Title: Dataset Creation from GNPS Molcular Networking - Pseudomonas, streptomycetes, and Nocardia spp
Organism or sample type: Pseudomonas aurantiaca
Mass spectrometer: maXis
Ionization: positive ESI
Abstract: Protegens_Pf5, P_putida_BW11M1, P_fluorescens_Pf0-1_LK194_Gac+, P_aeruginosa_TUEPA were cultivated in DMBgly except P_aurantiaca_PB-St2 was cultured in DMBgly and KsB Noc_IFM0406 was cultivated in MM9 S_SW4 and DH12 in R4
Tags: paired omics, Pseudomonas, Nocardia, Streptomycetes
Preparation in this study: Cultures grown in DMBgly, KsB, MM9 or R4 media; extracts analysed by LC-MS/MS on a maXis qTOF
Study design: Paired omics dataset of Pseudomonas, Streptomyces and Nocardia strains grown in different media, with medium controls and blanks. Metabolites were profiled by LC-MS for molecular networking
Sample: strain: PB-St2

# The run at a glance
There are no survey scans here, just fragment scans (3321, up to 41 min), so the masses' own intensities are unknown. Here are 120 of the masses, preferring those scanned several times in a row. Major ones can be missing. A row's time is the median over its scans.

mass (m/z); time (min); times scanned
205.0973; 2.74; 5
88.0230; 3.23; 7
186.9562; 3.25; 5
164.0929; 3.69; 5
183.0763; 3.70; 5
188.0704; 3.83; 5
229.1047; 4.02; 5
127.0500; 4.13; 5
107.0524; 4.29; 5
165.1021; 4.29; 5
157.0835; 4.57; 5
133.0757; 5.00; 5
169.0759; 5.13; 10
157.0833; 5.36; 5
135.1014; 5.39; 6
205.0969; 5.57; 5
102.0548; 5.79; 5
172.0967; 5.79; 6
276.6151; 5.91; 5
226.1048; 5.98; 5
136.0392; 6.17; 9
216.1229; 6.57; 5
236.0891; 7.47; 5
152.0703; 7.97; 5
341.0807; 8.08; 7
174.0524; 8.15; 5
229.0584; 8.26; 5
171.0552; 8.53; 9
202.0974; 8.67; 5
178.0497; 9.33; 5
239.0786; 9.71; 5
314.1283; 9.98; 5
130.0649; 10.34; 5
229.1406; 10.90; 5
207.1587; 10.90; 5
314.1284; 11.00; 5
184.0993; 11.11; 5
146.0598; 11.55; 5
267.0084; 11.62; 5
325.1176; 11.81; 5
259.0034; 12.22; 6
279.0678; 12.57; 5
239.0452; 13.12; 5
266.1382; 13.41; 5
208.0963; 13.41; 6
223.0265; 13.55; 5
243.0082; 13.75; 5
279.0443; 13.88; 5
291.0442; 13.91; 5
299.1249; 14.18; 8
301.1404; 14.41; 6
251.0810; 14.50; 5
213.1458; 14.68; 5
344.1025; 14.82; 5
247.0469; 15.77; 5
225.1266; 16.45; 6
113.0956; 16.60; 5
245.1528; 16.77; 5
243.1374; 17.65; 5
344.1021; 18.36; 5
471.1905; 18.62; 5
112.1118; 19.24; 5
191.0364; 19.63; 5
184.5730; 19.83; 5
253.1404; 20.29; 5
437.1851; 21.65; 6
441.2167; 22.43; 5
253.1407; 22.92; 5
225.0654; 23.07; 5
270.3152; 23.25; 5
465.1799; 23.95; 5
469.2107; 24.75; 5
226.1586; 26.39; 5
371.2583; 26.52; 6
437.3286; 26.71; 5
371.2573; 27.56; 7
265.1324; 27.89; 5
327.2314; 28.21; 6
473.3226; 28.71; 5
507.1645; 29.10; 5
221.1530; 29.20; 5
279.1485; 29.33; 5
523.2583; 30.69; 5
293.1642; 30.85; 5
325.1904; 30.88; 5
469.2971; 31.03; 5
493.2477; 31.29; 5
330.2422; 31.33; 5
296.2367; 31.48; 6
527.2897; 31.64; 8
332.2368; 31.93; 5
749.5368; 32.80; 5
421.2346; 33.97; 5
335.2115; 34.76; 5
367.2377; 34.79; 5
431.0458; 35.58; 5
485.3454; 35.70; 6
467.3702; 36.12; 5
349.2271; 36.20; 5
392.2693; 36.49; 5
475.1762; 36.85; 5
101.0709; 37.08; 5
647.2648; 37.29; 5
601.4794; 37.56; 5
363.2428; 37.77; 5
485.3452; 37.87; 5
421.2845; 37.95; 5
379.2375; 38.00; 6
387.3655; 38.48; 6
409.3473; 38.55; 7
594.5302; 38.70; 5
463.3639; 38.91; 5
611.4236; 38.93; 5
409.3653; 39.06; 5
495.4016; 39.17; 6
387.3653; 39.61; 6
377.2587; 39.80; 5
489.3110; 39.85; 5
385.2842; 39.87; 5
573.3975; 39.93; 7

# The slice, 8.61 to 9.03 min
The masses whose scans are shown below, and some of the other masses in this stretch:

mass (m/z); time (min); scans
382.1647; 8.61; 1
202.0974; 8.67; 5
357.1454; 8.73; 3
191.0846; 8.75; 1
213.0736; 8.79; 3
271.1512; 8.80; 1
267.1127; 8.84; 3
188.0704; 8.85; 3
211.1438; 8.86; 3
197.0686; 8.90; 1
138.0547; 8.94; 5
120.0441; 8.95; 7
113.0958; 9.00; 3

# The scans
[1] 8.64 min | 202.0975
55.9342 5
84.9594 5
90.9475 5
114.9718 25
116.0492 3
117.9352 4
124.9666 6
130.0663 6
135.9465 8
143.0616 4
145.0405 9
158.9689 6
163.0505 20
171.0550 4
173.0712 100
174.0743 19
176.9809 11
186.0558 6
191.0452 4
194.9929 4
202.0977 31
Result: The ion is C11H12N3O+. Estimated probability 0.97.
Annotated peaks: m/z 202.0977 precursor; m/z 173.0712 C10H9N2O+ loss of CH3N; m/z 171.0550 C10H7N2O+ loss of CH5N; m/z 145.0405 C8H5N2O+ loss of C3H7N; m/z 130.0663 C9H8N+ loss of C2H4N2O

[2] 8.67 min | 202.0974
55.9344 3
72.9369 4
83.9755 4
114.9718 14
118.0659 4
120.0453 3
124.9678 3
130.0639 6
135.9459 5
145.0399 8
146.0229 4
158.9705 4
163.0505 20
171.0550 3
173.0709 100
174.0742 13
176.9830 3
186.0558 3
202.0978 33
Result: The ion is C11H12N3O+. Estimated probability 0.97.
Annotated peaks: m/z 202.0978 precursor; m/z 173.0709 C10H9N2O+ loss of CH3N; m/z 145.0399 C8H5N2O+ loss of C3H7N; m/z 118.0659 C8H8N+ loss of C3H4N2O

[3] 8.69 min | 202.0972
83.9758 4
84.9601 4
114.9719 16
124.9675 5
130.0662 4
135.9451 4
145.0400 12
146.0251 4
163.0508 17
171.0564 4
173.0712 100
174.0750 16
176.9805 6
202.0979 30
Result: The ion is C11H12N3O+. Estimated probability 0.97.
Annotated peaks: m/z 202.0979 precursor; m/z 173.0712 C10H9N2O+ loss of CH3N; m/z 145.0400 C8H5N2O+ loss of C3H7N

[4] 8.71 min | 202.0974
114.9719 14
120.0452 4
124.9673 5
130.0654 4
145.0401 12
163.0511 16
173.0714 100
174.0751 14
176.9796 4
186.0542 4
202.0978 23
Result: The ion is C11H12N3O+. Estimated probability 0.97.
Annotated peaks: m/z 202.0978 precursor; m/z 173.0714 C10H9N2O+ loss of CH3N; m/z 145.0401 C8H5N2O+ loss of C3H7N; m/z 130.0654 C9H8N+ loss of C2H4N2O; m/z 120.0452 C7H6NO+ loss of C4H6N2

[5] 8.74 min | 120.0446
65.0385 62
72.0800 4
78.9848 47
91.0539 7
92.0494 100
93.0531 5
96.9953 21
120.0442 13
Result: The ion is C7H6NO+. Estimated probability 0.90.
Annotated peaks: m/z 120.0442 precursor; m/z 92.0494 C6H6N+ loss of CO; m/z 65.0385 C5H5+ loss of C2HNO

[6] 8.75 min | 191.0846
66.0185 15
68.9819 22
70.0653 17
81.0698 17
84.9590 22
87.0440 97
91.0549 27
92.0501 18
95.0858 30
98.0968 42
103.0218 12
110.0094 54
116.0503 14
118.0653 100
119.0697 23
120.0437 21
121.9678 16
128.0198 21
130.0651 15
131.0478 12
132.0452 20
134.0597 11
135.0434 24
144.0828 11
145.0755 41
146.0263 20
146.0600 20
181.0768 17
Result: Best ion formula, uncertain: C7H15N2O2S+. The call may need more than this one scan. Much of the strong signal is not assigned to this ion.

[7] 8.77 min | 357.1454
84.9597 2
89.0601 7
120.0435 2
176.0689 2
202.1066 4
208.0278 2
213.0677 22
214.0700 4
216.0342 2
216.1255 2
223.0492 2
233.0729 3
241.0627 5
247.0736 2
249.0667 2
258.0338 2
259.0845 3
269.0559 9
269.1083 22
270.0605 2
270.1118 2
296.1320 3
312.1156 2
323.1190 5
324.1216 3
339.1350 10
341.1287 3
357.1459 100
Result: Mass differences fit H2O to 339.1350. Fragments with one fitting formula: 89.0601 C4H9O2+. Commonly read as 89.0601 (polyethylene glycol unit), though other structures fit. No formula scored well. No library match.

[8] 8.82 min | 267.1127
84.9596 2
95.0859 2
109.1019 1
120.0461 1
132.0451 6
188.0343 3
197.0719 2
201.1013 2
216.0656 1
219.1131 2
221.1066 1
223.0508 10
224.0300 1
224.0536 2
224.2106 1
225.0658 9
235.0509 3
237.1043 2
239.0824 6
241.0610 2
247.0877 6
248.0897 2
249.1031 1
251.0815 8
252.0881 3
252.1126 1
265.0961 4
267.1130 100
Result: Best ion formula, uncertain: C16H15N2O2+. Estimated probability 0.79.
Annotated peaks: m/z 267.1130 precursor; m/z 252.0881 C15H12N2O2+•; m/z 251.0815 C15H11N2O2+ loss of CH4; m/z 249.1031 C16H13N2O+ loss of H2O; m/z 239.0824 C14H11N2O2+ loss of C2H4; m/z 225.0658 C13H9N2O2+ loss of C3H6; m/z 223.0508 C13H7N2O2+ loss of C3H8; m/z 221.1066 C15H13N2+ loss of CH2O2; m/z 201.1013 C12H13N2O+ loss of C4H2O; m/z 197.0719 C12H9N2O+ loss of C4H6O; m/z 132.0451 C8H6NO+ loss of C8H9NO

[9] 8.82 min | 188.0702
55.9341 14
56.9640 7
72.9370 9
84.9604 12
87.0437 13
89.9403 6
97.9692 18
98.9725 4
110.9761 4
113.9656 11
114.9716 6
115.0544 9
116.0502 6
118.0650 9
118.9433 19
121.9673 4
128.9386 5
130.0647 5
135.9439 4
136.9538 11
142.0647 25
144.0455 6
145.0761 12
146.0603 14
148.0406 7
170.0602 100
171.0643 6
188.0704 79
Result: The ion is C11H10NO2+. Estimated probability 0.99.
Annotated peaks: m/z 188.0704 precursor; m/z 170.0602 C11H8NO+ loss of H2O; m/z 148.0406 C8H6NO2+ loss of C3H4; m/z 146.0603 C9H8NO+ loss of C2H2O; m/z 144.0455 C9H6NO+ loss of C2H4O; m/z 142.0647 C10H8N+ loss of CH2O2; m/z 130.0647 C9H8N+ loss of C2H2O2; m/z 118.0650 C8H8N+ loss of C3H2O2; m/z 116.0502 C8H6N+ loss of C3H4O2; m/z 115.0544 C9H7+ loss of C2H3NO2

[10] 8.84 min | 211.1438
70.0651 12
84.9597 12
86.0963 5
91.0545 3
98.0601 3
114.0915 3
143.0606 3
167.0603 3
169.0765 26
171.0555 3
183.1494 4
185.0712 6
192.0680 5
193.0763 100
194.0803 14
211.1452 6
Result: The ion is C11H19N2O2+.

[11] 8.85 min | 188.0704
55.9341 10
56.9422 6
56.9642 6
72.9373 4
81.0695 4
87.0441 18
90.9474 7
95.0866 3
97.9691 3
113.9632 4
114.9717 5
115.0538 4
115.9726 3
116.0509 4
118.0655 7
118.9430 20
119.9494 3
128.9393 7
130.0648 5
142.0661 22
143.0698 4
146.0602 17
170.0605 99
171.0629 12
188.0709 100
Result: The ion is C11H10NO2+. Estimated probability 1.00.
Annotated peaks: m/z 188.0709 precursor; m/z 170.0605 C11H8NO+ loss of H2O; m/z 146.0602 C9H8NO+ loss of C2H2O; m/z 142.0661 C10H8N+ loss of CH2O2; m/z 130.0648 C9H8N+ loss of C2H2O2; m/z 118.0655 C8H8N+ loss of C3H2O2; m/z 115.0538 C9H7+ loss of C2H3NO2

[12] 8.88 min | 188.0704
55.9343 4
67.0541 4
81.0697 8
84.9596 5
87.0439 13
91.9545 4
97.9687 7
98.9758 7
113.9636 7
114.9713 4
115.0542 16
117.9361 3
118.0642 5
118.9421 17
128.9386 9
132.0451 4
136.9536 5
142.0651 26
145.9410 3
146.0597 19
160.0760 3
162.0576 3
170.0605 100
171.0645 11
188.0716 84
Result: The ion is C11H10NO2+. Estimated probability 1.00.
Annotated peaks: m/z 188.0716 precursor; m/z 170.0605 C11H8NO+ loss of H2O; m/z 146.0597 C9H8NO+ loss of C2H2O; m/z 142.0651 C10H8N+ loss of CH2O2; m/z 115.0542 C9H7+ loss of C2H3NO2

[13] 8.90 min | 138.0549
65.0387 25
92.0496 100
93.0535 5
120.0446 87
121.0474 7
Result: The ion is C7H8NO2+. Estimated probability 1.00.
Annotated peaks: m/z 120.0446 C7H6NO+ loss of H2O; m/z 92.0496 C6H6N+ loss of CH2O2; m/z 65.0387 C5H5+ loss of C2H3NO2

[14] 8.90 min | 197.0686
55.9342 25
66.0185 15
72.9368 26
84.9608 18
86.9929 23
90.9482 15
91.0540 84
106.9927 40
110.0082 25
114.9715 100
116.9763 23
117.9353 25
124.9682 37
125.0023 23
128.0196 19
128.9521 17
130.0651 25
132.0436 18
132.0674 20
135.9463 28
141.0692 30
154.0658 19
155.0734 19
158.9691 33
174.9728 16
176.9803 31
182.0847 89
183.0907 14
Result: Fragments with one fitting formula: 130.0651 C9H8N+, 91.0540 C7H7+. Commonly read as 130.0651 (indole methylene), 91.0540 (benzyl or tropylium), though other structures fit. No formula scored well. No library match.

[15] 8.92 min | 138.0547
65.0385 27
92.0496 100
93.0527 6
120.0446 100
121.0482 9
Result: The ion is C7H8NO2+. Estimated probability 1.00.
Annotated peaks: m/z 120.0446 C7H6NO+ loss of H2O; m/z 92.0496 C6H6N+ loss of CH2O2; m/z 65.0385 C5H5+ loss of C2H3NO2

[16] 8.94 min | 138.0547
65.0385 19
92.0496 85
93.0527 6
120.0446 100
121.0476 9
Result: The ion is C7H8NO2+. Estimated probability 1.00. Likely class: Benzene and substituted derivatives.
Annotated peaks: m/z 120.0446 C7H6NO+ loss of H2O; m/z 92.0496 C6H6N+ loss of CH2O2; m/z 65.0385 C5H5+ loss of C2H3NO2

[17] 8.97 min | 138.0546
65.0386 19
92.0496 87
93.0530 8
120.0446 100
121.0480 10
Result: The ion is C7H8NO2+. Estimated probability 1.00.
Annotated peaks: m/z 120.0446 C7H6NO+ loss of H2O; m/z 92.0496 C6H6N+ loss of CH2O2; m/z 65.0386 C5H5+ loss of C2H3NO2

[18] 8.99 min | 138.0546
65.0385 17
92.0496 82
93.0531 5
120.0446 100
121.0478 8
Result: The ion is C7H8NO2+. Estimated probability 1.00.
Annotated peaks: m/z 120.0446 C7H6NO+ loss of H2O; m/z 92.0496 C6H6N+ loss of CH2O2; m/z 65.0385 C5H5+ loss of C2H3NO2

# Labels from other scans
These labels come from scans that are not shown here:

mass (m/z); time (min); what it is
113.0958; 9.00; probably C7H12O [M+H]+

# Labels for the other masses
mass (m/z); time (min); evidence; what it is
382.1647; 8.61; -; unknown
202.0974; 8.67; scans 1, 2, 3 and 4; C11H12N3O+
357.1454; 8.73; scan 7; unknown
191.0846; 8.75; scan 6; tentatively C7H15N2O2S+ (the spectrum may be mixed)
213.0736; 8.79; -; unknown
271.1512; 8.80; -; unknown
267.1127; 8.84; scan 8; tentatively C16H15N2O2+
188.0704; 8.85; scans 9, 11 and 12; C11H10NO2+
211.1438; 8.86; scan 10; probably C11H19N2O2+
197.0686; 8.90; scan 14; unknown
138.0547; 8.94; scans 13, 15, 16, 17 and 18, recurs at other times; C7H8NO2+ (perhaps background, or a peak's tail)
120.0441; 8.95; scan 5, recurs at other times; C7H6NO+ (perhaps background, or a peak's tail)